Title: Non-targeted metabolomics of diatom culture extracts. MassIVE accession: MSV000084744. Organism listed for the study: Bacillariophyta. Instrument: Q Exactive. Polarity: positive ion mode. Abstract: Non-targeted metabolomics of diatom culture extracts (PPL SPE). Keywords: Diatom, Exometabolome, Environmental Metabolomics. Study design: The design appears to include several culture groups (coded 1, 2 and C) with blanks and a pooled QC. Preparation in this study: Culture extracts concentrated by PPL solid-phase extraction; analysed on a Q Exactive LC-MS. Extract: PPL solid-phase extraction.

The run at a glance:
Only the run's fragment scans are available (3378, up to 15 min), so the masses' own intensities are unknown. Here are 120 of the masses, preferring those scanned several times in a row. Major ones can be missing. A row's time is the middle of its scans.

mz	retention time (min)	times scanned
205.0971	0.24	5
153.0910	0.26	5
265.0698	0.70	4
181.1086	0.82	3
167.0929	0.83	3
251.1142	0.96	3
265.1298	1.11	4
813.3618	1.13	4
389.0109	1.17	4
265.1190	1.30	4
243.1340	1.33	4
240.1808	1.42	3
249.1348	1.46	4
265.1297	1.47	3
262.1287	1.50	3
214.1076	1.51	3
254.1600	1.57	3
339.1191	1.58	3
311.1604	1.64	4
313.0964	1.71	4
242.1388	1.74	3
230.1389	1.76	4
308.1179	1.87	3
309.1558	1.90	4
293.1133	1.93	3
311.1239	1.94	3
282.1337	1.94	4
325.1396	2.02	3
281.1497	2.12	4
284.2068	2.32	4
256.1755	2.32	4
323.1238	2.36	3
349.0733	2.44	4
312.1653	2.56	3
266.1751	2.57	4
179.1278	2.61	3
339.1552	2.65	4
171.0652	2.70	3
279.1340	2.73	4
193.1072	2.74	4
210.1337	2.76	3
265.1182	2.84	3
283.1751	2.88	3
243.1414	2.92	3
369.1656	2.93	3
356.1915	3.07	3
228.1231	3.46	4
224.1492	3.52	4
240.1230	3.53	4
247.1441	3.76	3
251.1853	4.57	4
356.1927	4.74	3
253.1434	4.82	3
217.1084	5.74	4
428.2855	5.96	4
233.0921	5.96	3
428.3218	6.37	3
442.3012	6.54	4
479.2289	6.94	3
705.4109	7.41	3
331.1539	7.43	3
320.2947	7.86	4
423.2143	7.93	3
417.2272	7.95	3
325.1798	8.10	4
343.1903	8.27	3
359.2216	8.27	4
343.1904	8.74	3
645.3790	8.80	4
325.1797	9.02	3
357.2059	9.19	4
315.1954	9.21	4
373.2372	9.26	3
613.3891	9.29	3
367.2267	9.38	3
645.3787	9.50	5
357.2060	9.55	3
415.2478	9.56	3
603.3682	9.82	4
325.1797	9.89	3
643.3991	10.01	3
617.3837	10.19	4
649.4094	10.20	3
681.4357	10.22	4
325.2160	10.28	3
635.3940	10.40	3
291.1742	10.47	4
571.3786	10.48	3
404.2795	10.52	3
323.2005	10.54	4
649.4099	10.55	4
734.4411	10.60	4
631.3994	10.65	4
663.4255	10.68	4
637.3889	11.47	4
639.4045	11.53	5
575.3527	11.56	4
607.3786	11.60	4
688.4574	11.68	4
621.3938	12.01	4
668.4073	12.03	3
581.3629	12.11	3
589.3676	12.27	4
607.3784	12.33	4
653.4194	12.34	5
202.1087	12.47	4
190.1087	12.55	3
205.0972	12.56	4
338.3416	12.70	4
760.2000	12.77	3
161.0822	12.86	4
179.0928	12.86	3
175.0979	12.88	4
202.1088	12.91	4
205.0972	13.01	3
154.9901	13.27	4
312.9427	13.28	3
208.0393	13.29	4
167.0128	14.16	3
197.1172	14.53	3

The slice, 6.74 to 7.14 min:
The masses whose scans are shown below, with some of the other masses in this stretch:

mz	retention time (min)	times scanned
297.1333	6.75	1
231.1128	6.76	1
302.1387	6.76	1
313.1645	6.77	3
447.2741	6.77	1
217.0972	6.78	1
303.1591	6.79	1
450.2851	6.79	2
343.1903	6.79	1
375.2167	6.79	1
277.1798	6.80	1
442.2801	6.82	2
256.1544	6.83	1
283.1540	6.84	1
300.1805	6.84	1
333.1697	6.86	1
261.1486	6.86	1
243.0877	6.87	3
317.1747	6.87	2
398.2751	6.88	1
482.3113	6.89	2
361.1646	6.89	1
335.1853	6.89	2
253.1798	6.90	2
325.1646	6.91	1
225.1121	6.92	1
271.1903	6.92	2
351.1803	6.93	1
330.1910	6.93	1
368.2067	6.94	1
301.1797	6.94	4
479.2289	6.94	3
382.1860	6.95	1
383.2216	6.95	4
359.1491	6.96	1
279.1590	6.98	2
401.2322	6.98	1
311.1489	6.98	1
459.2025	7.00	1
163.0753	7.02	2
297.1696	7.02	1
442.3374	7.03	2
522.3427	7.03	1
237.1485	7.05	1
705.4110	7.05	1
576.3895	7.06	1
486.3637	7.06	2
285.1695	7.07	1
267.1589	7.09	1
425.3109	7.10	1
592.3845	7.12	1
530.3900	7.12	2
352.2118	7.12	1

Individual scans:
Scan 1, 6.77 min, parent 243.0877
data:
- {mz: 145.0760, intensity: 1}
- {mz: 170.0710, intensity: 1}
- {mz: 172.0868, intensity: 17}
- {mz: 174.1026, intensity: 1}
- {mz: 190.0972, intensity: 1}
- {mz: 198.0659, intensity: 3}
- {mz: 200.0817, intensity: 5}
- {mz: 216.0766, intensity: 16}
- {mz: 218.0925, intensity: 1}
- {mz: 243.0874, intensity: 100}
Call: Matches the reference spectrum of lumichrome. Formula C12H10N4O2, ion [M+H]+, structure Cc1cc2nc3nc(O)nc(O)c3nc2cc1C.
Fragment ions:
- m/z 172.0868 C10H10N3+
- m/z 198.0659 C11H8N3O+
- m/z 200.0817 C11H10N3O+
- m/z 216.0766 C11H10N3O2+
- m/z 243.0874 C12H11N4O2+ precursor

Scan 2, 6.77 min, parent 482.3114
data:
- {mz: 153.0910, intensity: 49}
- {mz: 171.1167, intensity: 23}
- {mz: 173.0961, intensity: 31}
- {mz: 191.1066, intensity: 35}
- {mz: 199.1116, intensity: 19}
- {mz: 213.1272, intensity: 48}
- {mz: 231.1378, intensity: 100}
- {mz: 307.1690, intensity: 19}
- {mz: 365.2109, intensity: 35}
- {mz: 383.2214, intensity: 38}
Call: Ion C26H44NO7+, likely [M+NH4]+ of C26H40O7; structure open.
Fragment ions:
- m/z 153.0910 C9H13O2+
- m/z 171.1167 C13H15+
- m/z 173.0961 C12H13O+
- m/z 191.1066 C12H15O2+
- m/z 199.1116 C14H15O+
- m/z 213.1272 C15H17O+
- m/z 231.1378 C15H19O2+
- m/z 365.2109 C24H29O3+
- m/z 383.2214 C24H31O4+

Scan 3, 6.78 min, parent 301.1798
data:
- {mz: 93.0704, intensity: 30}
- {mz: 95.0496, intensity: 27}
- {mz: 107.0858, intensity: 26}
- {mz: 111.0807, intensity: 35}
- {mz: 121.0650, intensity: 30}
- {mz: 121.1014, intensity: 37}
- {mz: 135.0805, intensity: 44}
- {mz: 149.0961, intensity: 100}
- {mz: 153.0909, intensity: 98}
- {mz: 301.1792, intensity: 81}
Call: Composition C19H25O3+; not identified further.
Fragment ions:
- m/z 93.0704 C7H9+
- m/z 95.0496 C6H7O+
- m/z 107.0858 C8H11+
- m/z 111.0807 C7H11O+
- m/z 121.0650 C8H9O+
- m/z 153.0909 C9H13O2+
- m/z 301.1792 C19H25O3+ precursor

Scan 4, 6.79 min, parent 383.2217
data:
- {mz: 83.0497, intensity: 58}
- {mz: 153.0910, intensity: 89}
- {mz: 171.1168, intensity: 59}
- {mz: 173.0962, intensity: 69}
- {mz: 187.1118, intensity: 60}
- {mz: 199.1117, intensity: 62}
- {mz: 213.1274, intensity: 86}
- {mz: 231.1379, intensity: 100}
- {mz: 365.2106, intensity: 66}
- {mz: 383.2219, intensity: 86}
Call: Composition C24H31O4+; not identified further.
Fragment ions:
- m/z 83.0497 C5H7O+
- m/z 153.0910 C9H13O2+
- m/z 171.1168 C13H15+
- m/z 173.0962 C12H13O+
- m/z 187.1118 C13H15O+
- m/z 199.1117 C14H15O+
- m/z 213.1274 C15H17O+
- m/z 231.1379 C15H19O2+
- m/z 365.2106 C24H29O3+
- m/z 383.2219 C24H31O4+ precursor

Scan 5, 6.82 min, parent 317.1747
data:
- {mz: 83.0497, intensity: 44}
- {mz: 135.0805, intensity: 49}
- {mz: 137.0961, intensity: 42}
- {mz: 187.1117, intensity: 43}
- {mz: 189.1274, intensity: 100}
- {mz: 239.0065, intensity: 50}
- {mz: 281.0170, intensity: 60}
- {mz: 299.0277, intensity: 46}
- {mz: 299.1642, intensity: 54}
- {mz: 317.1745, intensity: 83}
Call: Composition C19H25O4+; not identified further.
Fragment ions:
- m/z 83.0497 C5H7O+
- m/z 137.0961 C9H13O+
- m/z 187.1117 C13H15O+
- m/z 189.1274 C13H17O+
- m/z 299.1642 C19H23O3+
- m/z 317.1745 C19H25O4+ precursor

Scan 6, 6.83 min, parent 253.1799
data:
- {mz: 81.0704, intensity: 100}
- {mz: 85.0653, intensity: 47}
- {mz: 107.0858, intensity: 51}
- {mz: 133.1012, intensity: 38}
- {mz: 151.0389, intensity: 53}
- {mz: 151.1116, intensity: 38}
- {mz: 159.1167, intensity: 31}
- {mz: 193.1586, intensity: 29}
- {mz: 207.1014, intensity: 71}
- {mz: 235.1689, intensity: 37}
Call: Composition C15H25O3+; not identified further.
Fragment ions:
- m/z 81.0704 C6H9+
- m/z 85.0653 C5H9O+
- m/z 107.0858 C8H11+
- m/z 151.1116 C10H15O+
- m/z 159.1167 C12H15+
- m/z 193.1586 C13H21O+
- m/z 235.1689 C15H23O2+

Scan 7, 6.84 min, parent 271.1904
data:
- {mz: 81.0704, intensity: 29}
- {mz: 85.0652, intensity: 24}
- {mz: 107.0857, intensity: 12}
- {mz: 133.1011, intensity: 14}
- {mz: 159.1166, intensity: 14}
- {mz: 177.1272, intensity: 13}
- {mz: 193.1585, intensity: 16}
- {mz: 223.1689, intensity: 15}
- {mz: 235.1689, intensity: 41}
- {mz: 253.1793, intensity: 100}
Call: Ion C15H27O4+, likely [M+H]+ of C15H26O4; structure open.
Fragment ions:
- m/z 81.0704 C6H9+
- m/z 85.0652 C5H9O+
- m/z 107.0857 C8H11+
- m/z 159.1166 C12H15+
- m/z 177.1272 C12H17O+
- m/z 193.1585 C13H21O+
- m/z 223.1689 C14H23O2+
- m/z 235.1689 C15H23O2+
- m/z 253.1793 C15H25O3+

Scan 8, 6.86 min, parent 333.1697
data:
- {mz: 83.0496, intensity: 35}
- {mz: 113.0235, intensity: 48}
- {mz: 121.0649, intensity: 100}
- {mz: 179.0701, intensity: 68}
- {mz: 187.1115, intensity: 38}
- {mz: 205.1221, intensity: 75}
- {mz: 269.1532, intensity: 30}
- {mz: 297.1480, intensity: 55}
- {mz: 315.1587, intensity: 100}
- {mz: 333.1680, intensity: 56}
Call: Composition C19H25O5+; not identified further.
Fragment ions:
- m/z 83.0496 C5H7O+
- m/z 113.0235 C5H5O3+
- m/z 121.0649 C8H9O+
- m/z 179.0701 C10H11O3+
- m/z 187.1115 C13H15O+
- m/z 205.1221 C13H17O2+
- m/z 269.1532 C18H21O2+
- m/z 297.1480 C19H21O3+
- m/z 315.1587 C19H23O4+
- m/z 333.1680 C19H25O5+ precursor

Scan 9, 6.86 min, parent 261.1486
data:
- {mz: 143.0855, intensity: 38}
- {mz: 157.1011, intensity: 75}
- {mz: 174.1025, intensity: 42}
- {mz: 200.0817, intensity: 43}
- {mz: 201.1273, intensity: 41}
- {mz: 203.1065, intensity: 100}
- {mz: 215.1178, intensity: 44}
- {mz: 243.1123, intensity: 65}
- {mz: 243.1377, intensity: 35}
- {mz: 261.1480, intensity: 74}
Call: Composition C16H21O3+; not identified further.
Fragment ions:
- m/z 143.0855 C11H11+
- m/z 157.1011 C12H13+
- m/z 201.1273 C14H17O+
- m/z 203.1065 C13H15O2+
- m/z 243.1377 C16H19O2+
- m/z 261.1480 C16H21O3+ precursor

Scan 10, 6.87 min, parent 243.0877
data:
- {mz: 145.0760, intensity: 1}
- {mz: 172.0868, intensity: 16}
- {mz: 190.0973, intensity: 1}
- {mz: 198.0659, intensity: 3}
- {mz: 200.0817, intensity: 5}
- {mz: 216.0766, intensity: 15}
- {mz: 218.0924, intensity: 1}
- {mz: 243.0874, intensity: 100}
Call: Level 2: lumichrome | C12H10N4O2 | [M+H]+ | Cc1cc2nc3nc(O)nc(O)c3nc2cc1C.
Fragment ions:
- m/z 172.0868 C10H10N3+
- m/z 198.0659 C11H8N3O+
- m/z 200.0817 C11H10N3O+
- m/z 216.0766 C11H10N3O2+
- m/z 243.0874 C12H11N4O2+ precursor

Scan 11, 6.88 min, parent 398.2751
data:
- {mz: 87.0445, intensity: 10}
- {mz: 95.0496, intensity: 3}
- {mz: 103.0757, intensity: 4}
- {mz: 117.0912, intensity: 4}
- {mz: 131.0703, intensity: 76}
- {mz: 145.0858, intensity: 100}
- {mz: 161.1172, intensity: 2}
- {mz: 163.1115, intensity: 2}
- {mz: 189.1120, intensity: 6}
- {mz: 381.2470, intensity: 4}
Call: Ion C18H40NO8+, likely [M+NH4]+ of C18H36O8; structure open.
Fragment ions:
- m/z 87.0445 C4H7O2+
- m/z 103.0757 C5H11O2+
- m/z 117.0912 C6H13O2+
- m/z 131.0703 C6H11O3+
- m/z 189.1120 C9H17O4+

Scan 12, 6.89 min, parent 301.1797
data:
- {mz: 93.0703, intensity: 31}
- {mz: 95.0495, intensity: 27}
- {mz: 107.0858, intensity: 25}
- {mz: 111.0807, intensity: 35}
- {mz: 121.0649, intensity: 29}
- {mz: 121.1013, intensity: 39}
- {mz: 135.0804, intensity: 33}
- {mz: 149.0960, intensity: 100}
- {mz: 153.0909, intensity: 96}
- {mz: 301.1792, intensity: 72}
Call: Composition C19H25O3+; not identified further.
Fragment ions:
- m/z 93.0703 C7H9+
- m/z 95.0495 C6H7O+
- m/z 107.0858 C8H11+
- m/z 111.0807 C7H11O+
- m/z 121.0649 C8H9O+
- m/z 153.0909 C9H13O2+
- m/z 301.1792 C19H25O3+ precursor

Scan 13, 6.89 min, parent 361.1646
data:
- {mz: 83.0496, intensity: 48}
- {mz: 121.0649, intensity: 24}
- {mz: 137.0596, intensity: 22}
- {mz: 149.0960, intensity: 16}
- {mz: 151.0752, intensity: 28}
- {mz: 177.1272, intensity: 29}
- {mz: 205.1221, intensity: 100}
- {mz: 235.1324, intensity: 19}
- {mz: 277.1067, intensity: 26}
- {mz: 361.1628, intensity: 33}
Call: Ion C20H25O6+, likely [M+H]+ of C20H24O6; structure open.
Fragment ions:
- m/z 83.0496 C5H7O+
- m/z 121.0649 C8H9O+
- m/z 137.0596 C8H9O2+
- m/z 151.0752 C9H11O2+
- m/z 177.1272 C12H17O+
- m/z 205.1221 C13H17O2+
- m/z 235.1324 C14H19O3+
- m/z 277.1067 C15H17O5+
- m/z 361.1628 C20H25O6+ precursor

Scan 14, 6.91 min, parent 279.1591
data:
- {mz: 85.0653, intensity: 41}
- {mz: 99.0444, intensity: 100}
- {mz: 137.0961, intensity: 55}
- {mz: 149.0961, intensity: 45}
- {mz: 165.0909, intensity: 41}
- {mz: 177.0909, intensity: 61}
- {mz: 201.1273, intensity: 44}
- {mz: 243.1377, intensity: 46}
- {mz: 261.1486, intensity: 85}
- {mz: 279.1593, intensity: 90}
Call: Composition C16H23O4+; not identified further.
Fragment ions:
- m/z 85.0653 C5H9O+
- m/z 99.0444 C5H7O2+
- m/z 137.0961 C9H13O+
- m/z 165.0909 C10H13O2+
- m/z 177.0909 C11H13O2+
- m/z 201.1273 C14H17O+
- m/z 243.1377 C16H19O2+
- m/z 261.1486 C16H21O3+
- m/z 279.1593 C16H23O4+ precursor

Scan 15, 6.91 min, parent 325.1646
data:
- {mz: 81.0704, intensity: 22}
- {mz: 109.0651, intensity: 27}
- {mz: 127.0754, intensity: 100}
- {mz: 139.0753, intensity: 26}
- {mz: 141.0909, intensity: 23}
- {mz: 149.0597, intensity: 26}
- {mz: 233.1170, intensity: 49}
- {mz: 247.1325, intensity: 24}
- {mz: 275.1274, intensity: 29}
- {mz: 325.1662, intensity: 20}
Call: C17H25O6+ fits the precursor's mass; [M+H]+ of C17H24O6. Structure not assigned.
Fragment ions:
- m/z 81.0704 C6H9+
- m/z 109.0651 C7H9O+
- m/z 127.0754 C7H11O2+
- m/z 139.0753 C8H11O2+
- m/z 141.0909 C8H13O2+
- m/z 149.0597 C9H9O2+
- m/z 233.1170 C14H17O3+
- m/z 247.1325 C15H19O3+
- m/z 275.1274 C16H19O4+
- m/z 325.1662 C17H25O6+ precursor

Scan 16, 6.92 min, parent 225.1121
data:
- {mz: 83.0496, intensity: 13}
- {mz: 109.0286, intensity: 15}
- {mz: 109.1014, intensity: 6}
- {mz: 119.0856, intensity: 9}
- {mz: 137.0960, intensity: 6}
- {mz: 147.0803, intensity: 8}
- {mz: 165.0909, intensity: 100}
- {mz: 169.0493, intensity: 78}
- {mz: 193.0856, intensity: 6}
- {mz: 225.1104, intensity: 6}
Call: Ion C12H17O4+, likely [M+H]+ of C12H16O4; structure open.
Fragment ions:
- m/z 83.0496 C5H7O+
- m/z 109.0286 C6H5O2+
- m/z 109.1014 C8H13+
- m/z 119.0856 C9H11+
- m/z 137.0960 C9H13O+
- m/z 147.0803 C10H11O+
- m/z 165.0909 C10H13O2+
- m/z 169.0493 C8H9O4+
- m/z 193.0856 C11H13O3+
- m/z 225.1104 C12H17O4+ precursor

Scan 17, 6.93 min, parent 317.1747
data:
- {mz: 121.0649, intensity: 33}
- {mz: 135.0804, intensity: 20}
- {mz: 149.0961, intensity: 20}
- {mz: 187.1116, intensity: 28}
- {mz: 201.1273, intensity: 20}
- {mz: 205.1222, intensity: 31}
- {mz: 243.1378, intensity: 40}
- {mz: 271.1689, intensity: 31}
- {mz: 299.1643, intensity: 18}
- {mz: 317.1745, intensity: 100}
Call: Composition C19H25O4+; not identified further.
Fragment ions:
- m/z 121.0649 C8H9O+
- m/z 187.1116 C13H15O+
- m/z 201.1273 C14H17O+
- m/z 205.1222 C13H17O2+
- m/z 243.1378 C16H19O2+
- m/z 271.1689 C18H23O2+
- m/z 299.1643 C19H23O3+
- m/z 317.1745 C19H25O4+ precursor

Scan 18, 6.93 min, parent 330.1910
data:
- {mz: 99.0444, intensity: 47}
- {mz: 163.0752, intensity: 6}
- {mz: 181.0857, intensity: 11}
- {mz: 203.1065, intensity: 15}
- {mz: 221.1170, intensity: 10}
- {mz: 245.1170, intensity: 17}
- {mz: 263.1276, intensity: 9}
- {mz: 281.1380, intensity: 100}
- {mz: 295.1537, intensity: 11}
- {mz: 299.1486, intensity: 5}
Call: Ion C16H28NO6+, likely [M+NH4]+ of C16H24O6; structure open.
Fragment ions:
- m/z 99.0444 C5H7O2+
- m/z 163.0752 C10H11O2+
- m/z 181.0857 C10H13O3+
- m/z 203.1065 C13H15O2+
- m/z 221.1170 C13H17O3+
- m/z 245.1170 C15H17O3+
- m/z 263.1276 C15H19O4+
- m/z 281.1380 C15H21O5+
- m/z 295.1537 C16H23O5+
- m/z 299.1486 C15H23O6+

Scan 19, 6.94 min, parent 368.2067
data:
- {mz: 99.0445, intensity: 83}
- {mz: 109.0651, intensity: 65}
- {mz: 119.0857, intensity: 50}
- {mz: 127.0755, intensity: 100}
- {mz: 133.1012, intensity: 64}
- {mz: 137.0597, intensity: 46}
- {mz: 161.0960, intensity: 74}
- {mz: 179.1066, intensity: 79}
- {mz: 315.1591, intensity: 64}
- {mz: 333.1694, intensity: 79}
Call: Ion C19H30NO6+, likely [M+NH4]+ of C19H26O6; structure open.
Fragment ions:
- m/z 99.0445 C5H7O2+
- m/z 109.0651 C7H9O+
- m/z 119.0857 C9H11+
- m/z 127.0755 C7H11O2+
- m/z 137.0597 C8H9O2+
- m/z 161.0960 C11H13O+
- m/z 179.1066 C11H15O2+
- m/z 315.1591 C19H23O4+
- m/z 333.1694 C19H25O5+

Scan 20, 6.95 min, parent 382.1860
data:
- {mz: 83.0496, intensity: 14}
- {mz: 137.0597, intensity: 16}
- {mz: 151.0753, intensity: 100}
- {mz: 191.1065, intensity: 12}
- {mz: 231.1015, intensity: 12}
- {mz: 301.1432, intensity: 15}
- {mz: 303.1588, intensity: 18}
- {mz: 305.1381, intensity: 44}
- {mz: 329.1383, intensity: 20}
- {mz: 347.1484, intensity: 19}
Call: Ion C19H28NO7+, likely [M+NH4]+ of C19H24O7; structure open.
Fragment ions:
- m/z 83.0496 C5H7O+
- m/z 137.0597 C8H9O2+
- m/z 151.0753 C9H11O2+
- m/z 191.1065 C12H15O2+
- m/z 231.1015 C14H15O3+
- m/z 301.1432 C18H21O4+
- m/z 303.1588 C18H23O4+
- m/z 305.1381 C17H21O5+
- m/z 329.1383 C19H21O5+
- m/z 347.1484 C19H23O6+

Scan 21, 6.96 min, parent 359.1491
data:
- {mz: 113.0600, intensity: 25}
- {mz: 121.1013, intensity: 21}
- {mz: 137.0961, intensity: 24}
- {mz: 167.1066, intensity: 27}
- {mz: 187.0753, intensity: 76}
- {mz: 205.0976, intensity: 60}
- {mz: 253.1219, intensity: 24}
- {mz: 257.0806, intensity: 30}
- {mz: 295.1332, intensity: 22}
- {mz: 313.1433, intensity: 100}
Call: [M+H]+ of C20H22O6; best candidate, uncertain: Triptonide, CC(C)C12OC1C1OC13C1(C)CCC4=C(COC4=O)C1CC1OC13C2=O.
Ranked candidates:
- Triptonide, CC(C)C12OC1C1OC13C1(C)CCC4=C(COC4=O)C1CC1OC13C2=O as [M+H]+, p=66%
- Ailanthone, C=C1C(O)C2(O)OCC34C(CC5C(C)=CC(=O)C(O)C5(C)C23)OC(=O)CC14 as [M+H-H2O]+, p=14%
- not listed, p=20%
Fragment ions:
- m/z 113.0600 C6H9O2+
- m/z 137.0961 C9H13O+
- m/z 167.1066 C10H15O2+
- m/z 187.0753 C12H11O2+
- m/z 253.1219 C17H17O2+
- m/z 257.0806 C15H13O4+
- m/z 295.1332 C19H19O3+
- m/z 313.1433 C19H21O4+

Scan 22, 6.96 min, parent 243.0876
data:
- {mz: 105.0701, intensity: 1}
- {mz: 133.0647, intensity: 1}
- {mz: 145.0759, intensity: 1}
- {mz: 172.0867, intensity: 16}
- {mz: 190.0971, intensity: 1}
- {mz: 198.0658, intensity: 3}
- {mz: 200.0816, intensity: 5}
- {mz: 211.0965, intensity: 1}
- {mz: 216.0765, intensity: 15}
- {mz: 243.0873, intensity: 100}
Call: Putatively lumichrome (C12H10N4O2, [M+H]+): Cc1cc2nc3nc(O)nc(O)c3nc2cc1C.
Fragment ions:
- m/z 172.0867 C10H10N3+
- m/z 198.0658 C11H8N3O+
- m/z 200.0816 C11H10N3O+
- m/z 216.0765 C11H10N3O2+
- m/z 243.0873 C12H11N4O2+ precursor

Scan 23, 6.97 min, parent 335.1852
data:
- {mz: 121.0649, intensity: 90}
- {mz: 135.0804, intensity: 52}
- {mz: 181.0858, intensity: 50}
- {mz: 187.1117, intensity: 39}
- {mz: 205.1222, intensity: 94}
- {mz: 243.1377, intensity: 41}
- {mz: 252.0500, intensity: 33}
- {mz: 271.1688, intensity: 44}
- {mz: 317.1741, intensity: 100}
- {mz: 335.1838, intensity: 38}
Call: Composition C19H27O5+; not identified further.
Fragment ions:
- m/z 121.0649 C8H9O+
- m/z 181.0858 C10H13O3+
- m/z 187.1117 C13H15O+
- m/z 205.1222 C13H17O2+
- m/z 243.1377 C16H19O2+
- m/z 271.1688 C18H23O2+
- m/z 317.1741 C19H25O4+
- m/z 335.1838 C19H27O5+ precursor

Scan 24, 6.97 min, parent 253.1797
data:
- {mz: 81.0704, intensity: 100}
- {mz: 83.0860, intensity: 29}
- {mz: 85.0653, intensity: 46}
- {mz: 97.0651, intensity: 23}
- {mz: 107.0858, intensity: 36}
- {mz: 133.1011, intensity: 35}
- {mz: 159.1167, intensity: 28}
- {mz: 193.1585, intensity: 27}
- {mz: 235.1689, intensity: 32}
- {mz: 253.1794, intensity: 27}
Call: Comes out with scan 7, and the two masses fit one molecule, C15H26O4, as [M+H]+ there and [M+H-H2O]+ here. The ion is then C15H25O3+.
Fragment ions:
- m/z 81.0704 C6H9+
- m/z 83.0860 C6H11+
- m/z 85.0653 C5H9O+
- m/z 97.0651 C6H9O+
- m/z 107.0858 C8H11+
- m/z 159.1167 C12H15+
- m/z 235.1689 C15H23O2+
- m/z 253.1794 C15H25O3+ precursor

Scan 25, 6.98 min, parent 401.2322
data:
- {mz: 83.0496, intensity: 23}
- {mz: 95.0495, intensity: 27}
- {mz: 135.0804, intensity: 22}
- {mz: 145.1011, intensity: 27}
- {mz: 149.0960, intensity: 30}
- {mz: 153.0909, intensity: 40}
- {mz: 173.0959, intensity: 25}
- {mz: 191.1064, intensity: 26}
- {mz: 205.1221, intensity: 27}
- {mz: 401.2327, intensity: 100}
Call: Composition C24H33O5+; not identified further.
Fragment ions:
- m/z 83.0496 C5H7O+
- m/z 95.0495 C6H7O+
- m/z 153.0909 C9H13O2+
- m/z 173.0959 C12H13O+
- m/z 191.1064 C12H15O2+
- m/z 205.1221 C13H17O2+
- m/z 401.2327 C24H33O5+ precursor

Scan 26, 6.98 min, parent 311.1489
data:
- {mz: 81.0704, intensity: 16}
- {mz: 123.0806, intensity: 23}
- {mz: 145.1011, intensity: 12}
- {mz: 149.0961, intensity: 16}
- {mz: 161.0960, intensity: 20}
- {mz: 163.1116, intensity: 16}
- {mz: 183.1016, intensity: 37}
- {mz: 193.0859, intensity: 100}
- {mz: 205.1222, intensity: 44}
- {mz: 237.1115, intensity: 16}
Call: Ion C16H23O6+, likely [M+H]+ of C16H22O6; structure open.
Fragment ions:
- m/z 81.0704 C6H9+
- m/z 161.0960 C11H13O+
- m/z 163.1116 C11H15O+
- m/z 183.1016 C10H15O3+
- m/z 193.0859 C11H13O3+
- m/z 205.1222 C13H17O2+
- m/z 237.1115 C13H17O4+

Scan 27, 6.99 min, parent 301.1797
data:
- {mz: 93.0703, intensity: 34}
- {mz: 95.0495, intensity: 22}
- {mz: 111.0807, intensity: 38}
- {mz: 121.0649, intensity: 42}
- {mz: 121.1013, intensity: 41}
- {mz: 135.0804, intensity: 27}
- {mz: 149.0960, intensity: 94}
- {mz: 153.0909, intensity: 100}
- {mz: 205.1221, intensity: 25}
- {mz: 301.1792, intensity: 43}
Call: Composition C19H25O3+; not identified further.
Fragment ions:
- m/z 93.0703 C7H9+
- m/z 95.0495 C6H7O+
- m/z 111.0807 C7H11O+
- m/z 121.0649 C8H9O+
- m/z 153.0909 C9H13O2+
- m/z 205.1221 C13H17O2+
- m/z 301.1792 C19H25O3+ precursor

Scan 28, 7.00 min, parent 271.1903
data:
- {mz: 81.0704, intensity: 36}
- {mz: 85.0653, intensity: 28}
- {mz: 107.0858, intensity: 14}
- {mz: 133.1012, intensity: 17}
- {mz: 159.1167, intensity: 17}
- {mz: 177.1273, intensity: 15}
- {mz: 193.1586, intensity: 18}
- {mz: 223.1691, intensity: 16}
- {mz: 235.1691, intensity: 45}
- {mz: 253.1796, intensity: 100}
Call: Ion C15H27O4+, likely [M+H]+ of C15H26O4; structure open.
Fragment ions:
- m/z 81.0704 C6H9+
- m/z 85.0653 C5H9O+
- m/z 107.0858 C8H11+
- m/z 159.1167 C12H15+
- m/z 177.1273 C12H17O+
- m/z 193.1586 C13H21O+
- m/z 223.1691 C14H23O2+
- m/z 235.1691 C15H23O2+
- m/z 253.1796 C15H25O3+

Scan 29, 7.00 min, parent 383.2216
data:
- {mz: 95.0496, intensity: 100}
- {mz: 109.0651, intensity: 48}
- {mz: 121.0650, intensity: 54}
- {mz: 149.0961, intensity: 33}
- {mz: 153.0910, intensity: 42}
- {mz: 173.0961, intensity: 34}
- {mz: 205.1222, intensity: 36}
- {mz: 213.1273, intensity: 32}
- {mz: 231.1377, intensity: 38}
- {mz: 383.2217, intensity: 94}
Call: Composition C24H31O4+; not identified further.
Fragment ions:
- m/z 95.0496 C6H7O+
- m/z 109.0651 C7H9O+
- m/z 121.0650 C8H9O+
- m/z 153.0910 C9H13O2+
- m/z 173.0961 C12H13O+
- m/z 205.1222 C13H17O2+
- m/z 213.1273 C15H17O+
- m/z 231.1377 C15H19O2+
- m/z 383.2217 C24H31O4+ precursor

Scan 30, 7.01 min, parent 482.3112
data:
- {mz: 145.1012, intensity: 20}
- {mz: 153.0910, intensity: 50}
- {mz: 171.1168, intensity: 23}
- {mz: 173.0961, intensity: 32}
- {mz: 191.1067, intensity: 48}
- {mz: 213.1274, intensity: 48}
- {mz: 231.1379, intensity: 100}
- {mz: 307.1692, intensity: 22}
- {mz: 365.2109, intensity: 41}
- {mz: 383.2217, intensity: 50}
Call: Ion C26H44NO7+, likely [M+NH4]+ of C26H40O7; structure open.
Fragment ions:
- m/z 153.0910 C9H13O2+
- m/z 171.1168 C13H15+
- m/z 173.0961 C12H13O+
- m/z 191.1067 C12H15O2+
- m/z 213.1274 C15H17O+
- m/z 231.1379 C15H19O2+
- m/z 365.2109 C24H29O3+
- m/z 383.2217 C24H31O4+

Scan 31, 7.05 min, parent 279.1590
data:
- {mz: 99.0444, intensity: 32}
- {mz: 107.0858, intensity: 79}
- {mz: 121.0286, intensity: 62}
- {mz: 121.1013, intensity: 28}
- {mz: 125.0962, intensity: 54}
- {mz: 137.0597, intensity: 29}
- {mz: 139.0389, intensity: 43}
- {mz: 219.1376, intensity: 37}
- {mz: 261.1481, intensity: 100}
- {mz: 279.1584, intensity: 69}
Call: Composition C16H23O4+; not identified further.
Fragment ions:
- m/z 99.0444 C5H7O2+
- m/z 107.0858 C8H11+
- m/z 121.0286 C7H5O2+
- m/z 125.0962 C8H13O+
- m/z 137.0597 C8H9O2+
- m/z 139.0389 C7H7O3+
- m/z 219.1376 C14H19O2+
- m/z 261.1481 C16H21O3+
- m/z 279.1584 C16H23O4+ precursor

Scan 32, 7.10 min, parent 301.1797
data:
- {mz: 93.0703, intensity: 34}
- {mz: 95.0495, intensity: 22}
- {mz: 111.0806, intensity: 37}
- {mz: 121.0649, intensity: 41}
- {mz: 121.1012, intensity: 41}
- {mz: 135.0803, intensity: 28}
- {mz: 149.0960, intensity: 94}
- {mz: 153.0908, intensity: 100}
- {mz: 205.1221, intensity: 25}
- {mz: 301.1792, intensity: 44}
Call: Composition C19H25O3+; not identified further.
Fragment ions:
- m/z 93.0703 C7H9+
- m/z 95.0495 C6H7O+
- m/z 111.0806 C7H11O+
- m/z 121.0649 C8H9O+
- m/z 153.0908 C9H13O2+
- m/z 205.1221 C13H17O2+
- m/z 301.1792 C19H25O3+ precursor

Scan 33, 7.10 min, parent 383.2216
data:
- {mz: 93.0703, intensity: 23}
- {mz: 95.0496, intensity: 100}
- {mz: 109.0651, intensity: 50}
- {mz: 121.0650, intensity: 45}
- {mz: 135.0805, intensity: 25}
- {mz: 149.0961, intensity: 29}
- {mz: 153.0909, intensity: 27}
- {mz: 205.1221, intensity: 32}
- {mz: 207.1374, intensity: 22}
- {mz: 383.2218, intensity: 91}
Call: Composition C24H31O4+; not identified further.
Fragment ions:
- m/z 93.0703 C7H9+
- m/z 95.0496 C6H7O+
- m/z 109.0651 C7H9O+
- m/z 121.0650 C8H9O+
- m/z 153.0909 C9H13O2+
- m/z 205.1221 C13H17O2+
- m/z 207.1374 C13H19O2+
- m/z 383.2218 C24H31O4+ precursor

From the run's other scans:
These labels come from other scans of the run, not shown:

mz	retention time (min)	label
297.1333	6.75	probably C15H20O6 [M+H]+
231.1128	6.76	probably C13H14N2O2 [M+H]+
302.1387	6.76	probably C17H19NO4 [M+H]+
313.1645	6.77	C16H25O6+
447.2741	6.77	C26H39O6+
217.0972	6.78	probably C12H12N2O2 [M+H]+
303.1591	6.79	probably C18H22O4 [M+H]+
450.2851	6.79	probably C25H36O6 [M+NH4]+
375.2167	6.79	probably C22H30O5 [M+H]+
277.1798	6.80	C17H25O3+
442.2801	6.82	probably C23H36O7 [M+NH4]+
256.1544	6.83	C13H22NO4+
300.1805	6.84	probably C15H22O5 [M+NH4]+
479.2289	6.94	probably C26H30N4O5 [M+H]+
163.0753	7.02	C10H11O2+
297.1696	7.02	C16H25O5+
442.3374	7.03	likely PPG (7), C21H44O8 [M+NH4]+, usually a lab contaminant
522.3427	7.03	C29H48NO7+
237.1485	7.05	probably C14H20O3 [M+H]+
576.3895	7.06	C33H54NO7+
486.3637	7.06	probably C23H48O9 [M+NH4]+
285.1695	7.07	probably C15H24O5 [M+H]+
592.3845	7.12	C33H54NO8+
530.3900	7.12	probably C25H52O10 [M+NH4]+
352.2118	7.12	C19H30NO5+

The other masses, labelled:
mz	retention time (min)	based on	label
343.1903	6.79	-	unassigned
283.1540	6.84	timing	probably [M+H]+ of the molecule that gives 300.1805 (C15H22O5)
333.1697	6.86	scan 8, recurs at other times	C19H25O5+ (perhaps background, or a peak's tail)
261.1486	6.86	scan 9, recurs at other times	C16H21O3+ (perhaps background, or a peak's tail)
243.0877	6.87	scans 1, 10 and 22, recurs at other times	putatively lumichrome, C12H10N4O2 [M+H]+ (perhaps background, or a peak's tail)
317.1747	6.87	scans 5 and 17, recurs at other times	C19H25O4+ (perhaps background, or a peak's tail)
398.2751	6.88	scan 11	probably C18H36O8 [M+NH4]+
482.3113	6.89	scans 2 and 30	probably C26H40O7 [M+NH4]+
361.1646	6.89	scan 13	probably C20H24O6 [M+H]+
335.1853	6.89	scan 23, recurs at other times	C19H27O5+ (perhaps background, or a peak's tail)
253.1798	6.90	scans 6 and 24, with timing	probably [M+H-H2O]+ of the molecule that gives 271.1903 (C15H26O4)
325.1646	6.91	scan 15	probably C17H24O6 [M+H]+
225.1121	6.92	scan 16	probably C12H16O4 [M+H]+
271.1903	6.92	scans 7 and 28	probably C15H26O4 [M+H]+
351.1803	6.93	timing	probably [M+H]+ of the molecule that gives 368.2067 (C19H26O6)
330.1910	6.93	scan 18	probably C16H24O6 [M+NH4]+
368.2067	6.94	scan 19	probably C19H26O6 [M+NH4]+
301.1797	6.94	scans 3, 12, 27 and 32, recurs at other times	C19H25O3+ (perhaps background, or a peak's tail)
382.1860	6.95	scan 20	probably C19H24O7 [M+NH4]+
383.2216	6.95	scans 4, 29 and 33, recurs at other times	C24H31O4+ (perhaps background, or a peak's tail)
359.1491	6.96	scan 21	tentatively Triptonide, C20H22O6 [M+H]+
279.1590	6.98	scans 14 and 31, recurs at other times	C16H23O4+ (perhaps background, or a peak's tail)
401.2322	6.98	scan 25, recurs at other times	C24H33O5+ (perhaps background, or a peak's tail)
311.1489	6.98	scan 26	probably C16H22O6 [M+H]+
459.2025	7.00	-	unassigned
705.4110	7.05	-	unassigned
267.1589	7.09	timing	probably [M+H-H2O]+ of the molecule that gives 285.1695 (C15H24O5)
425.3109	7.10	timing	probably [M+H]+ of the molecule that gives 442.3374 (likely PPG (7)), usually a lab contaminant

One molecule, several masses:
- At 6.84 min, 2 masses probably come from one molecule, C15H22O5: 300.1805 [M+NH4]+ and 283.1540 [M+H]+.
- At 6.92 min, 2 masses probably come from one molecule, C15H26O4: 271.1903 [M+H]+ and 253.1798 [M+H-H2O]+.
- At 6.94 min, 2 masses probably come from one molecule, C19H26O6: 368.2067 [M+NH4]+ and 351.1803 [M+H]+.
- At 7.03 min, 2 masses probably come from one molecule, likely PPG (7) (C21H44O8), usually a lab contaminant: 442.3374 [M+NH4]+ and 425.3109 [M+H]+.
- At 7.07 min, 2 masses probably come from one molecule, C15H24O5: 285.1695 [M+H]+ and 267.1589 [M+H-H2O]+.